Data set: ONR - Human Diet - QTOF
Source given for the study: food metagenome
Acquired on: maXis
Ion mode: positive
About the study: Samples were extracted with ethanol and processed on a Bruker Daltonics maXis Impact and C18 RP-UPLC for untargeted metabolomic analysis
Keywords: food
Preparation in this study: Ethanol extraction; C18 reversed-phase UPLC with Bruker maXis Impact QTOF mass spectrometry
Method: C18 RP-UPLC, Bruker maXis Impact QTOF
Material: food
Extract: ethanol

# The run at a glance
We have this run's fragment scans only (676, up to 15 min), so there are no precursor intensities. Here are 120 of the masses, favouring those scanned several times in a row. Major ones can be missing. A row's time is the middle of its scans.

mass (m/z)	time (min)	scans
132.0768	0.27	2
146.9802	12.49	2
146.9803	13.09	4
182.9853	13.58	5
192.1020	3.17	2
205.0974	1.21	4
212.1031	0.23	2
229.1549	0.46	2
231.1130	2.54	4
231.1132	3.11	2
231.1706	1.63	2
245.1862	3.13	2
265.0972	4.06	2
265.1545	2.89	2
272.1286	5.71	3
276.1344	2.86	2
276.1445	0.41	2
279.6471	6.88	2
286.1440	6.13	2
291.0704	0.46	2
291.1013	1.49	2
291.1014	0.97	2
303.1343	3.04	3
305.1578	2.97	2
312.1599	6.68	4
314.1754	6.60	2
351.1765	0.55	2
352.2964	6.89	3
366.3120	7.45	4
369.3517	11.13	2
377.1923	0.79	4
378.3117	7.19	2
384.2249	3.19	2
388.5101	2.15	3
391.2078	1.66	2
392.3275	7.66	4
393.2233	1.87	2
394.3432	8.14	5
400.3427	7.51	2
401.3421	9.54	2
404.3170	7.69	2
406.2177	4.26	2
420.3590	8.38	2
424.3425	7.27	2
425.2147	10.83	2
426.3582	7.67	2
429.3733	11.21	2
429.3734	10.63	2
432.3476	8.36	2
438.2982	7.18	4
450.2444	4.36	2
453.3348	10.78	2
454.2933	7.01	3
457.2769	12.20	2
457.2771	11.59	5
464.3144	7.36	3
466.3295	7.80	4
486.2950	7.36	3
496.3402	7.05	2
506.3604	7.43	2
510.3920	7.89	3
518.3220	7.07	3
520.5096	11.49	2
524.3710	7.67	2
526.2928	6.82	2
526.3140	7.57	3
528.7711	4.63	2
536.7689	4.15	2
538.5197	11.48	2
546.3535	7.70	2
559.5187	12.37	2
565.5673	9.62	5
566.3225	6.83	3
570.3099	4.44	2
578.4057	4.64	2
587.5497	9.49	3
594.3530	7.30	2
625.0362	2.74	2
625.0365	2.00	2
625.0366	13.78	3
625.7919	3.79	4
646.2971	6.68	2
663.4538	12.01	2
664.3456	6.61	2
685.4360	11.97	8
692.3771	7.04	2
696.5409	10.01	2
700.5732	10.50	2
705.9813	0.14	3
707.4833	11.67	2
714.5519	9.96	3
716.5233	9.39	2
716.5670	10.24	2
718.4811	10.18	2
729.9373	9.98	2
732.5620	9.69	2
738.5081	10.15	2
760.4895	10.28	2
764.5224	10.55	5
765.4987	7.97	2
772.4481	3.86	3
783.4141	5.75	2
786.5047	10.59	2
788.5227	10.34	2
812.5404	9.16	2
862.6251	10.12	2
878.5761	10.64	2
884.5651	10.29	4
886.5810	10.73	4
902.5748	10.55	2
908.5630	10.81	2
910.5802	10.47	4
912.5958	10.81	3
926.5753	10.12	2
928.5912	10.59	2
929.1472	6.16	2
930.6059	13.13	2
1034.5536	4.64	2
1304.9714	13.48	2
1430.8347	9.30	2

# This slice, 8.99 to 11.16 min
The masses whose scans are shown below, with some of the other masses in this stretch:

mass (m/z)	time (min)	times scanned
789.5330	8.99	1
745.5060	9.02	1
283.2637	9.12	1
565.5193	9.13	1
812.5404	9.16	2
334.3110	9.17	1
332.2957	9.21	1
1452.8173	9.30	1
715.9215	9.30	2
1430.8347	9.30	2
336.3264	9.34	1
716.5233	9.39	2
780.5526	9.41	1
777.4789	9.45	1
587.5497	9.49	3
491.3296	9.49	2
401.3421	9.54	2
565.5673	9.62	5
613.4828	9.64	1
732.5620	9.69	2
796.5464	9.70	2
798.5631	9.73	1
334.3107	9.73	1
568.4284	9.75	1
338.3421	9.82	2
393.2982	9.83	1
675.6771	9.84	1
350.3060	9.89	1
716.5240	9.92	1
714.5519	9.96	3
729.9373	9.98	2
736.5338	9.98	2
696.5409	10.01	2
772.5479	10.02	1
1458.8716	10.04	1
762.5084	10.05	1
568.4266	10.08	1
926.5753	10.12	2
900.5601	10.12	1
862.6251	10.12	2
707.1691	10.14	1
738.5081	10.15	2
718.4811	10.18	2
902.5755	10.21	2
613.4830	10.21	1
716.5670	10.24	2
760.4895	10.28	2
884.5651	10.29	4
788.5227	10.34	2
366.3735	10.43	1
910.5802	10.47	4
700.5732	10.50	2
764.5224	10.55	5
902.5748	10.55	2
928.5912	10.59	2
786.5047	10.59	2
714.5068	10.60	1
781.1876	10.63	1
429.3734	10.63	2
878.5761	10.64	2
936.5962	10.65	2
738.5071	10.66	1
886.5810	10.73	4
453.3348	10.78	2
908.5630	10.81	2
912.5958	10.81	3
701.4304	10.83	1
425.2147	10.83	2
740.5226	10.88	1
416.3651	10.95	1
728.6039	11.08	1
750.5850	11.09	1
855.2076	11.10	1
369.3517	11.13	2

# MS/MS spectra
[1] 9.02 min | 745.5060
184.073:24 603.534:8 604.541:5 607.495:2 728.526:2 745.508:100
Ranked ion formulas (unconfirmed): C38H74NaO12+, score 0.20. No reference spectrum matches.

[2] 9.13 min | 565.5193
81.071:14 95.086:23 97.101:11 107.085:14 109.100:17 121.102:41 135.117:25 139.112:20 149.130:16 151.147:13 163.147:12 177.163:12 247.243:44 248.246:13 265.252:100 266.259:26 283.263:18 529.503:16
Ion formula C36H69O4+; adduct and structure open. (p = 1.00). Class: Fatty Acyls.
Annotated peaks:
  283.263 C18H35O2+
  265.252 C18H33O+
  247.243 C18H31+
  177.163 C13H21+
  139.112 C9H15O+
  135.117 C10H15+
  121.102 C9H13+
  107.085 C8H11+
  97.101 C7H13+
  95.086 C7H11+
  81.071 C6H9+

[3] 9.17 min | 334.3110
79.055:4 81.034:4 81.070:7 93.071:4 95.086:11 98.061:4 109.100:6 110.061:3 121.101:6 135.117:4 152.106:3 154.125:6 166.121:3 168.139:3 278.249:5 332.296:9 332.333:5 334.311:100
Ion formula C22H40NO+; adduct and structure open. (p = 0.98).
Annotated peaks:
  334.311 C22H40NO+ (precursor)
  278.249 C18H32NO+
  168.139 C10H18NO+
  135.117 C10H15+
  121.101 C9H13+
  110.061 C6H8NO+
  95.086 C7H11+
  81.070 C6H9+
  81.034 C5H5O+
  79.055 C6H7+

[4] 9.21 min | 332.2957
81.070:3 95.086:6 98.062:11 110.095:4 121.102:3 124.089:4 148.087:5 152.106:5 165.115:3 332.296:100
Ion formula C22H38NO+; adduct and structure open. This scan alone may not settle the call.

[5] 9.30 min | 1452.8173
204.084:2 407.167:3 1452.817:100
Tentatively i-Forssman d18:1/16:0, CCCCCCCCCCCCCC=CC(O)C(COC1OC(CO)C(OC2OC(CO)C(O)C(OC3OC(CO)C(O)C(OC4OC(CO)C(O)C(OC5OC(CO)C(O)C(O)C5NC(C)=O)C4NC(C)=O)C3O)C2O)C(O)C1O)NC(=O)CCCCCCCCCCCCCCC or a related isomer (C68H123N3O28, [M+Na]+). (p = 0.52). Class: Sphingolipids. This ion alone may not settle the call.
Annotated peaks:
  1452.817 C68H123N3NaO28+ (precursor)
  407.167 C16H27N2O10+
  204.084 C6H15NNaO5+

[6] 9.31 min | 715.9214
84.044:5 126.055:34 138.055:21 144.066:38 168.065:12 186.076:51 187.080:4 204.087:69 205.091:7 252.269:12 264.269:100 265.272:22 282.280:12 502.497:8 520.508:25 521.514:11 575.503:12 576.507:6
By mass alone: 168.065 C8H10NO3+, 144.066 C6H10NO3+, 138.055 C7H8NO2+, 126.055 C6H8NO2+. No formula scored well. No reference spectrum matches.

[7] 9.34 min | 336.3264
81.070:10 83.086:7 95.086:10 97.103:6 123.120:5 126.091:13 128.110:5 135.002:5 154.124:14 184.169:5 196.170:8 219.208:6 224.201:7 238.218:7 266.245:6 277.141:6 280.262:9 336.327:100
Best ion formula, uncertain: C22H42NO+. This scan alone may not settle the call. (p = 0.75).
Annotated peaks:
  336.327 C22H42NO+ (precursor)
  238.218 C15H28NO+
  224.201 C14H26NO+
  196.170 C12H22NO+
  184.169 C11H22NO+
  126.091 C7H12NO+
  95.086 C7H11+
  83.086 C6H11+
  81.070 C6H9+

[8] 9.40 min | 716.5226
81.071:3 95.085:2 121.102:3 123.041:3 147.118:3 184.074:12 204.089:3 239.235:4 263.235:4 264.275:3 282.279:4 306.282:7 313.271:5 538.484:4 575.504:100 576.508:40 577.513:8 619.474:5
Ion formula C39H75NO8P+; adduct and structure open. (p = 1.00). Class: Glycerophospholipids.
Annotated peaks:
  575.504 C37H67O4+
  184.074 C5H15NO4P+

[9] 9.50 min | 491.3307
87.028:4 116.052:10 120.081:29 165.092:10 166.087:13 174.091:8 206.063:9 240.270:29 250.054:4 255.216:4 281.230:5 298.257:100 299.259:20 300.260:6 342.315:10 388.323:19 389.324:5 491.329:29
Ion C28H47N2O3S+, likely [M+H]+ of C28H46N2O3S; structure open. (p = 0.98).
Annotated peaks:
  491.329 C28H47N2O3S+ (precursor)
  388.323 C25H42NO2+
  298.257 C18H36NS+
  281.230 C18H33S+
  206.063 C11H12NOS+
  174.091 C11H12NO+
  166.087 C9H12NO2+
  165.092 C10H13O2+
  120.081 C8H10N+
  116.052 C5H10NS+
Possible structures for C28H46N2O3S [M+H]+ (probability):
  19% CCCCCCCCCCCCCCCC1NC(C(=O)NC(Cc2ccccc2)C(=O)O)CS1 (in silico)
  81% none of these

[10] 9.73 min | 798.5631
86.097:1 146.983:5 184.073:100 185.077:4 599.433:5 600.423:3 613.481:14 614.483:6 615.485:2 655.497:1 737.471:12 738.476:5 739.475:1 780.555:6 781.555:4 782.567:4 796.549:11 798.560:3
Probably PC 36:4;O, C44H80NO9P, as [M+H]+. (p = 0.80).
Annotated peaks:
  798.560 C44H81NO9P+ (precursor)
  780.555 C44H79NO8P+
  613.481 C32H70O8P+
  184.073 C5H15NO4P+

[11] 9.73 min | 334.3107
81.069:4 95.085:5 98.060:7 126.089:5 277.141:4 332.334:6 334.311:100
Ion formula C22H40NO+; adduct and structure open. (p = 0.99). Class: Pyrrolidines.
Annotated peaks:
  334.311 C22H40NO+ (precursor)
  98.060 C5H8NO+
  95.085 C7H11+
  81.069 C6H9+

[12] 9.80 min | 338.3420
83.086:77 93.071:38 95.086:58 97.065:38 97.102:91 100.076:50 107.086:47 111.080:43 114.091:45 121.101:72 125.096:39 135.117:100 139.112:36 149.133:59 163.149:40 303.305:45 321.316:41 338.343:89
Ion formula C22H44NO+; adduct and structure open. (p = 1.00). Class: Fatty Acyls.
Annotated peaks:
  338.343 C22H44NO+ (precursor)
  321.316 C22H41O+
  303.305 C22H39+
  163.149 C12H19+
  149.133 C11H17+
  139.112 C9H15O+
  135.117 C10H15+
  125.096 C8H13O+
  121.101 C9H13+
  114.091 C6H12NO+
  111.080 C7H11O+
  107.086 C8H11+
  100.076 C5H10NO+
  97.102 C7H13+
  97.065 C6H9O+
  95.086 C7H11+
  93.071 C7H9+
  83.086 C6H11+

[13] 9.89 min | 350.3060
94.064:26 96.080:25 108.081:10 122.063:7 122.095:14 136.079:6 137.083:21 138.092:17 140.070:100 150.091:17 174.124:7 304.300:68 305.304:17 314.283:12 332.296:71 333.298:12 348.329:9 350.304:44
Ion C22H40NO2+, likely [M+H]+ of C22H39NO2; structure open. (p = 0.84).
Annotated peaks:
  350.304 C22H40NO2+ (precursor)
  332.296 C22H38NO+
  304.300 C21H38N+
  150.091 C9H12NO+
  140.070 C7H10NO2+
  138.092 C8H12NO+
  137.083 C8H11NO+•
  108.081 C7H10N+

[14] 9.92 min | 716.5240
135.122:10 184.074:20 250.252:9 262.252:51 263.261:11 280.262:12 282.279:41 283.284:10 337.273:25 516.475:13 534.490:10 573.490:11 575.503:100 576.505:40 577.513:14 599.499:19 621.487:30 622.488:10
Ion formula C39H75NO8P+; adduct and structure open. (p = 0.94). Class: Glycerophospholipids.
Annotated peaks:
  621.487 C34H70O7P+
  575.503 C37H67O4+
  573.490 C37H65O4+
  534.490 C34H64NO3+
  337.273 C21H37O3+
  282.279 C18H36NO+
  262.252 C18H32N+
  184.074 C5H15NO4P+

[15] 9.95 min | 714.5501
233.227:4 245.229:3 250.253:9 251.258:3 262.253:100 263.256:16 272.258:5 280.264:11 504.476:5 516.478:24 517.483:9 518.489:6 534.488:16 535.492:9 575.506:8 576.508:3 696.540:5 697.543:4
A weak lead: HexCer 34:2;O3, C40H75NO9, [M+H]+. (p = 0.53).
Annotated peaks:
  575.506 C37H67O4+
  534.488 C34H64NO3+
  516.478 C34H62NO2+
  280.264 C18H34NO+
  272.258 C16H34NO2+
  262.253 C18H32N+
  250.253 C17H32N+

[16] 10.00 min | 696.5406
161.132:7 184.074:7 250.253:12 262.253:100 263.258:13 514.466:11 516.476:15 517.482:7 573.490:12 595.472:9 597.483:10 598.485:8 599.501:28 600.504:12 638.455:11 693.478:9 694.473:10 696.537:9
Elutes with scan 15, and the two masses fit one molecule, C40H75NO9, as [M+H]+ there and [M+H-H2O]+ here. The ion is then C40H74NO8+.
Annotated peaks:
  696.537 C40H74NO8+ (precursor)
  598.485 C38H64NO4+
  595.472 C39H63O4+
  573.490 C37H65O4+
  262.253 C18H32N+
  250.253 C17H32N+
  161.132 C12H17+

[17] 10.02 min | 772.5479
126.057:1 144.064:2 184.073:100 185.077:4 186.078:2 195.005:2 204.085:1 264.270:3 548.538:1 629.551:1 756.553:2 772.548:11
Probably PC 34:3;O, C42H78NO9P, as [M+H]+. (p = 0.88).
Annotated peaks:
  772.548 C42H79NO9P+ (precursor)
  184.073 C5H15NO4P+

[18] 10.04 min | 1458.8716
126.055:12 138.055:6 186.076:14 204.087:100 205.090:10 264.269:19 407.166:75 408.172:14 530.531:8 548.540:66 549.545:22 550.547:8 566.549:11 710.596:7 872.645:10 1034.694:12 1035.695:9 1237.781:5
By mass alone: 138.055 C7H8NO2+, 126.055 C6H8NO2+. No formula scored well. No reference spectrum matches.

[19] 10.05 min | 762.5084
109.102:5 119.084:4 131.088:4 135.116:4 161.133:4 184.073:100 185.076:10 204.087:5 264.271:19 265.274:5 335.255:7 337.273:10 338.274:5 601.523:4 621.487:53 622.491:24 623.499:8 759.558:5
Ion formula C43H73NO8P+; adduct and structure open. (p = 0.98). Class: Glycerophospholipids.
Annotated peaks:
  337.273 C21H37O3+
  204.087 C8H14NO5+
  184.073 C5H15NO4P+
  161.133 C12H17+
  109.102 C8H13+

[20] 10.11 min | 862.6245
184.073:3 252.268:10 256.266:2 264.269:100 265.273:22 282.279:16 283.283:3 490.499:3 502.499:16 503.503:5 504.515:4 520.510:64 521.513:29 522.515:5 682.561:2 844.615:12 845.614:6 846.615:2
[M+H]+ of Hex2Cer 18:1;O2/16:0, C46H87NO13; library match, given at the level the spectrum supports. Double-bond positions are not determined.
Annotated peaks:
  844.615 C46H86NO12+
  682.561 C40H76NO7+
  520.510 C34H66NO2+
  504.515 C34H66NO+
  502.499 C34H64NO+
  490.499 C33H64NO+
  282.279 C18H36NO+
  264.269 C18H34N+
  252.268 C17H34N+

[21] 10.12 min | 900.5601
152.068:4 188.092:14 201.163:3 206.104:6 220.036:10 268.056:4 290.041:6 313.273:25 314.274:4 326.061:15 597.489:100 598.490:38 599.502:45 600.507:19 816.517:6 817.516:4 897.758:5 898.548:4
Ion C47H83NO13P+, likely [M+H]+ of C47H82NO13P; structure open. (p = 0.93).
Annotated peaks:
  816.517 C46H75NO9P+
  597.489 C39H65O4+
  188.092 C8H14NO4+

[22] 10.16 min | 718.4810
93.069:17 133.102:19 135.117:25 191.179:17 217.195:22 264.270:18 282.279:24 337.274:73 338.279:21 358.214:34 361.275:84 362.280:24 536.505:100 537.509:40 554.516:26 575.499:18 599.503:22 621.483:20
By mass alone: 135.117 C10H15+, 133.102 C10H13+. No formula scored well. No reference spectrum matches.

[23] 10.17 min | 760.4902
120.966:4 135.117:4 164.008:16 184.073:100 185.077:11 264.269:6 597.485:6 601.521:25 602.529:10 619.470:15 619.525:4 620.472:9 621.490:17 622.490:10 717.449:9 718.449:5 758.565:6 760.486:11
Ion formula C41H72NNaO8P+; adduct and structure open. (p = 0.98). Class: Glycerophospholipids.
Annotated peaks:
  760.486 C41H72NNaO8P+ (precursor)
  717.449 C39H67NaO8P+
  621.490 C37H68NO4P+•
  619.470 C39H64NaO4+
  602.529 C40H69NNaO+
  601.521 C39H69O4+
  264.269 C18H34N+
  164.008 C2H8NNaO4P+
  135.117 C10H15+

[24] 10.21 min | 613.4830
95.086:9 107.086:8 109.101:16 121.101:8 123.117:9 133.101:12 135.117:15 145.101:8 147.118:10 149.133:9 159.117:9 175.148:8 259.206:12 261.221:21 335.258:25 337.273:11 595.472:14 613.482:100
Ion C39H65O5+, likely [M+H]+ of C39H64O5; structure open. (p = 0.95). Class: Glycerolipids.
Annotated peaks:
  613.482 C39H65O5+ (precursor)
  595.472 C39H63O4+
  337.273 C21H37O3+
  335.258 C21H35O3+
  261.221 C18H29O+
  259.206 C18H27O+
  175.148 C13H19+
  159.117 C12H15+
  149.133 C11H17+
  147.118 C11H15+
  145.101 C11H13+
  135.117 C10H15+
  133.101 C10H13+
  123.117 C9H15+
  121.101 C9H13+
  109.101 C8H13+
  107.086 C8H11+
  95.086 C7H11+

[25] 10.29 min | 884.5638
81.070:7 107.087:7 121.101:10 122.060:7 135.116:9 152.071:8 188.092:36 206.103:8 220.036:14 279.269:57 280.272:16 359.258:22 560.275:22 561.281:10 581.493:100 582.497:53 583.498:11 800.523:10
Ion C47H83NO12P+, likely [M+H]+ of C47H82NO12P; structure open. (p = 0.78).
Annotated peaks:
  800.523 C46H75NO8P+
  560.275 C27H45O10P+•
  359.258 C23H35O3+
  279.269 C19H35O+
  220.036 C11H8O5+•
  206.103 C8H16NO5+
  188.092 C8H14NO4+
  152.071 C8H10NO2+
  135.116 C10H15+
  122.060 C7H8NO+
  121.101 C9H13+
  107.087 C8H11+
  81.070 C6H9+
Possible structures for C47H82NO12P [M+H]+ (probability):
  17% CCC=CCC=CCC=CCC=CCC=CCCCC(=O)OC(COC=CCCCCCCCCCCCCCC)COP(=O)(O)OCCNCC1(O)OCC(O)C(O)C1O (in silico)
  83% none of these

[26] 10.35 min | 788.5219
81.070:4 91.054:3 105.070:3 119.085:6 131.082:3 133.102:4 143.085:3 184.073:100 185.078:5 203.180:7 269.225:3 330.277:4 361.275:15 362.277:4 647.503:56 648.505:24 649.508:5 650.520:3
Ion formula C45H75NO8P+; adduct and structure open. (p = 0.92). Class: Glycerophospholipids.
Annotated peaks:
  647.503 C43H67O4+
  361.275 C23H37O3+
  203.180 C15H23+
  184.073 C5H15NO4P+
  119.085 C9H11+

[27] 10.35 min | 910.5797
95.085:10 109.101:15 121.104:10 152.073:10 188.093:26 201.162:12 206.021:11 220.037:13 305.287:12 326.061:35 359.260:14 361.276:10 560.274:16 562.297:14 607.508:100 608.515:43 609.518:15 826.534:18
Best ion formula, uncertain: C49H85NO12P+. This scan alone may not settle the call. (p = 0.70).
Annotated peaks:
  560.274 C27H45O10P+•
  361.276 C26H35N+•
  359.260 C23H35O3+
  220.037 C7H11NO5P+
  206.021 C6H9NO5P+
  188.093 C8H14NO4+
  109.101 C8H13+
  95.085 C7H11+
Possible structures for C49H84NO12P [M+H]+ (probability):
  36% CCC=CCC=CCC=CCC=CCC=CCC=CCCC(=O)OC(COC=CCCCCCCCCCCCCCC)COP(=O)(O)OCCNCC1(O)OCC(O)C(O)C1O
  64% none of these

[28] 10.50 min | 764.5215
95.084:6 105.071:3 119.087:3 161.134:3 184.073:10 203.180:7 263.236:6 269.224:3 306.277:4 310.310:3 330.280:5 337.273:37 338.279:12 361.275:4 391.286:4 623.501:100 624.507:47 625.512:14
Ion formula C43H75NO8P+; adduct and structure open.

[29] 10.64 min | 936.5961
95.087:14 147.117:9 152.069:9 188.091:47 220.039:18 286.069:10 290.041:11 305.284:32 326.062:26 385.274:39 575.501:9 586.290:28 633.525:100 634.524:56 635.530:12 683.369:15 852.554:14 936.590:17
By mass alone: 147.117 C11H15+. No formula scored well. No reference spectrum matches.

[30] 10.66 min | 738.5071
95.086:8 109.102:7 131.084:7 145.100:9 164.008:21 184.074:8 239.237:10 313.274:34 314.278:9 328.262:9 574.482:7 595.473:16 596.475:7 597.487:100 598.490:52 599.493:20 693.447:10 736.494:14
Ion formula C41H73NO8P+; adduct and structure open.

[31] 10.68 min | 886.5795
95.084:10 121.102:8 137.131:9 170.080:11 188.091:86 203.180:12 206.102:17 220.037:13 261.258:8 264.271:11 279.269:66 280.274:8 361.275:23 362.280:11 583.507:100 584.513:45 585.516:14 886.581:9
Ion formula C47H85NO12P+; adduct and structure open.

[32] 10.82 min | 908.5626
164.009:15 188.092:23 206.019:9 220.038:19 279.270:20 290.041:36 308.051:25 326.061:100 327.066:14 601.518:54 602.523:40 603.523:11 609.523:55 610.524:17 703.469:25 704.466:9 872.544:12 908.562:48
Tentatively CCCCCC=CCC=CCC=CCC=CCCCC(=O)OC(COC=CCCCCCCCCCCCCCC)COP(=O)(O)OCCNCC1(O)OCC(O)C(O)C1O or a related isomer (C47H84NO12P, [M+Na]+). (p = 0.61).
Annotated peaks:
  908.562 C47H84NNaO12P+ (precursor)
  704.466 C40H67NO7P+
  290.041 C8H14NNaO7P+
  279.270 C19H35O+
  206.019 C4H10NNaO5P+
  188.092 C8H14NO4+
  164.009 C2H8NNaO4P+

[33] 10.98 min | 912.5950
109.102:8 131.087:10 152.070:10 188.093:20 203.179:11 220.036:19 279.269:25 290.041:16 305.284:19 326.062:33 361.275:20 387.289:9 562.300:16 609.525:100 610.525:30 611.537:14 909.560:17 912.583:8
By mass alone: 109.102 C8H13+. No formula scored well. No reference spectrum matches.

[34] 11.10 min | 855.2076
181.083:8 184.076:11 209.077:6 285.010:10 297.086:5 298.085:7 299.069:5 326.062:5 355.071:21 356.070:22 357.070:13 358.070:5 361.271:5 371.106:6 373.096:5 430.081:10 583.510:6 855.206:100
Reads as siloxane background ion. This scan alone may not settle the call. (p = 0.93)

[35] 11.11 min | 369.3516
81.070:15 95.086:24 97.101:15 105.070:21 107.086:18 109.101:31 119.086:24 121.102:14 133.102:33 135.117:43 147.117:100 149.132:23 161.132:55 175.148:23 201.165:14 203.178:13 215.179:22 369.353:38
Ion C27H45+, likely [M+H-2H2O]+ of C27H48O2; structure open. (p = 0.84). Class: Steroids and steroid derivatives.
Annotated peaks:
  369.353 C27H45+ (precursor)
  215.179 C16H23+
  201.165 C15H21+
  175.148 C13H19+
  161.132 C12H17+
  147.117 C11H15+
  135.117 C10H15+
  133.102 C10H13+
  121.102 C9H13+
  119.086 C9H11+
  109.101 C8H13+
  107.086 C8H11+
  105.070 C8H9+
  97.101 C7H13+
  95.086 C7H11+
  81.070 C6H9+
Possible structures for C27H48O2 [M+H-2H2O]+ (probability):
  13% 5-beta-cholestan-3-beta,6-beta-diol, CC(C)CCCC(C)C1CCC2C3CC(O)C4CC(O)CCC4(C)C3CCC12C
  6% CC(C)CCCC(C)C1CCC2C3CCC4CC(O)CC(O)C4(C)C3CCC12C
  5% 5beta-cholestane-3alpha,7alpha-diol, CC(C)CCCC(C)C1CCC2C3C(O)CC4CC(O)CCC4(C)C3CCC12C
  5% 5alpha-Hydroxycholesterol, CC(C)CCCC(C)C1CCC2C3CCC4(O)CC(O)CCC4(C)C3CCC12C
  71% none of these

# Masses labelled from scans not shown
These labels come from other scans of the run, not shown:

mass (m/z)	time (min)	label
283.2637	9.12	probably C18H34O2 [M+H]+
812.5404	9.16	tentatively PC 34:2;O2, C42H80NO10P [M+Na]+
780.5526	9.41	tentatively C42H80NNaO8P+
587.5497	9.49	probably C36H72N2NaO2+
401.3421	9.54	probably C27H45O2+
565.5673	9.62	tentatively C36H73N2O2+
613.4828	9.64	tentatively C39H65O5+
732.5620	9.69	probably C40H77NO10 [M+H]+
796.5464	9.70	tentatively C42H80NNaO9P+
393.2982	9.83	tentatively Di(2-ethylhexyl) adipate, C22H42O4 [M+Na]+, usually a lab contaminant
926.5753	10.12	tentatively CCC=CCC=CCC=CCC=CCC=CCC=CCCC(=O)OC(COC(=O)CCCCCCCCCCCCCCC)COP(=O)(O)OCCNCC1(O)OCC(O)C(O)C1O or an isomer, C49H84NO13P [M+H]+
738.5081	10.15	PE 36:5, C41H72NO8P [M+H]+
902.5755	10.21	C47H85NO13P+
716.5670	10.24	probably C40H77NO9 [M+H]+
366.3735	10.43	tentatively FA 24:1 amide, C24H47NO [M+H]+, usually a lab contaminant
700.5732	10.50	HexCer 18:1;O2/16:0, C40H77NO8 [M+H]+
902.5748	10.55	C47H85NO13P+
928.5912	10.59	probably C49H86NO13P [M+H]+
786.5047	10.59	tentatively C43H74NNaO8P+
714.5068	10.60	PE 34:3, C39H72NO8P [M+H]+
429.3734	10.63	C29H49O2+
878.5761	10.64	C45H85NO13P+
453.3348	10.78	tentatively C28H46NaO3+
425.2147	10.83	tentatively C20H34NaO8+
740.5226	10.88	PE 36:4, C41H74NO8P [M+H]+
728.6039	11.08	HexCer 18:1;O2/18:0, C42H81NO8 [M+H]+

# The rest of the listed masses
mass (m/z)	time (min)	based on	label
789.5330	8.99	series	likely a PEG-type polymer or detergent, in a series with steps of C2H4O
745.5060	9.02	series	likely a PEG-type polymer or detergent, in a series with steps of C2H4O
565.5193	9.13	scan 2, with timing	probably [2M+H]+ of the molecule that gives 283.2637 (C18H34O2)
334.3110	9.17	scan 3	C22H40NO+
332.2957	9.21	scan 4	probably C22H38NO+
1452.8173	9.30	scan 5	tentatively i-Forssman d18:1/16:0 or an isomer, C68H123N3O28 [M+Na]+
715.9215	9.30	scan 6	no label
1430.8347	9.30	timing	probably [M+H]+ of the molecule that gives 1452.8173 (tentatively i-Forssman d18:1/16:0 or an isomer)
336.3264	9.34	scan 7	tentatively C22H42NO+
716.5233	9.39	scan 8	C39H75NO8P+
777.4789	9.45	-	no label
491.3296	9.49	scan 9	probably C28H46N2O3S [M+H]+
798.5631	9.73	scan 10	likely PC 36:4;O, C44H80NO9P [M+H]+
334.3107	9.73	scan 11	C22H40NO+
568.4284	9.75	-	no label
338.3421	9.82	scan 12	C22H44NO+
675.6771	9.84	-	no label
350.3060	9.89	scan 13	probably C22H39NO2 [M+H]+
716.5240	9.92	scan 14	C39H75NO8P+
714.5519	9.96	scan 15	tentatively HexCer 34:2;O3, C40H75NO9 [M+H]+
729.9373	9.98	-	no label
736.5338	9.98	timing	probably [M+Na]+ of the molecule that gives 714.5519 (tentatively HexCer 34:2;O3)
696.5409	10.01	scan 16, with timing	probably [M+H-H2O]+ of the molecule that gives 714.5519 (tentatively HexCer 34:2;O3)
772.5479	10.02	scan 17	likely PC 34:3;O, C42H78NO9P [M+H]+
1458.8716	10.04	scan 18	no label
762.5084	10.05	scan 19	C43H73NO8P+
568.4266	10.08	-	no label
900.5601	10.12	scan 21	probably C47H82NO13P [M+H]+
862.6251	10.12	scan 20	putatively Hex2Cer 18:1;O2/16:0, C46H87NO13 [M+H]+
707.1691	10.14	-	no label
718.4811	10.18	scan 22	no label
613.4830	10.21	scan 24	probably C39H64O5 [M+H]+
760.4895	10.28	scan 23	C41H72NNaO8P+
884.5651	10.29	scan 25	probably C47H82NO12P [M+H]+
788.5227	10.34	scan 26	C45H75NO8P+
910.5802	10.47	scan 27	tentatively C49H85NO12P+
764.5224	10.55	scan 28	probably C43H75NO8P+
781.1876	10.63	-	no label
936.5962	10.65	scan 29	no label
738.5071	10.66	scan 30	probably C41H73NO8P+
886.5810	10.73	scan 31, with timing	probably [M+H]+ of the molecule that gives 908.5630 (C47H84NO12P)
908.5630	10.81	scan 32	tentatively CCCCCC=CCC=CCC=CCC=CCCCC(=O)OC(COC=CCCCCCCCCCCCCCC)COP(=O)(O)OCCNCC1(O)OCC(O)C(O)C1O or an isomer, C47H84NO12P [M+Na]+
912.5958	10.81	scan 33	no label
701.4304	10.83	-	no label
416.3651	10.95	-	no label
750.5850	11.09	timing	probably [M+Na]+ of the molecule that gives 728.6039 (HexCer 18:1;O2/18:0)
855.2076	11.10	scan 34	probably a siloxane background ion
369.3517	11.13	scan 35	probably C27H48O2 [M+H-2H2O]+

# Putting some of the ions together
- At 9.12 min, 2 masses probably come from one molecule, C18H34O2: 283.2637 [M+H]+ and 565.5193 [2M+H]+.
- At 9.30 min, 2 masses probably come from one molecule, tentatively i-Forssman d18:1/16:0 or an isomer (C68H123N3O28): 1452.8173 [M+Na]+ and 1430.8347 [M+H]+.
- At 9.96 min, 3 masses probably come from one molecule, tentatively HexCer 34:2;O3 (C40H75NO9): 714.5519 [M+H]+, 736.5338 [M+Na]+ and 696.5409 [M+H-H2O]+.
- At 10.81 min, 2 masses probably come from one molecule, tentatively CCCCCC=CCC=CCC=CCC=CCCCC(=O)OC(COC=CCCCCCCCCCCCCCC)COP(=O)(O)OCCNCC1(O)OCC(O)C(O)C1O or an isomer (C47H84NO12P): 908.5630 [M+Na]+ and 886.5810 [M+H]+.
- At 11.08 min, 2 masses probably come from one molecule, HexCer 18:1;O2/18:0 (C42H81NO8): 728.6039 [M+H]+ and 750.5850 [M+Na]+.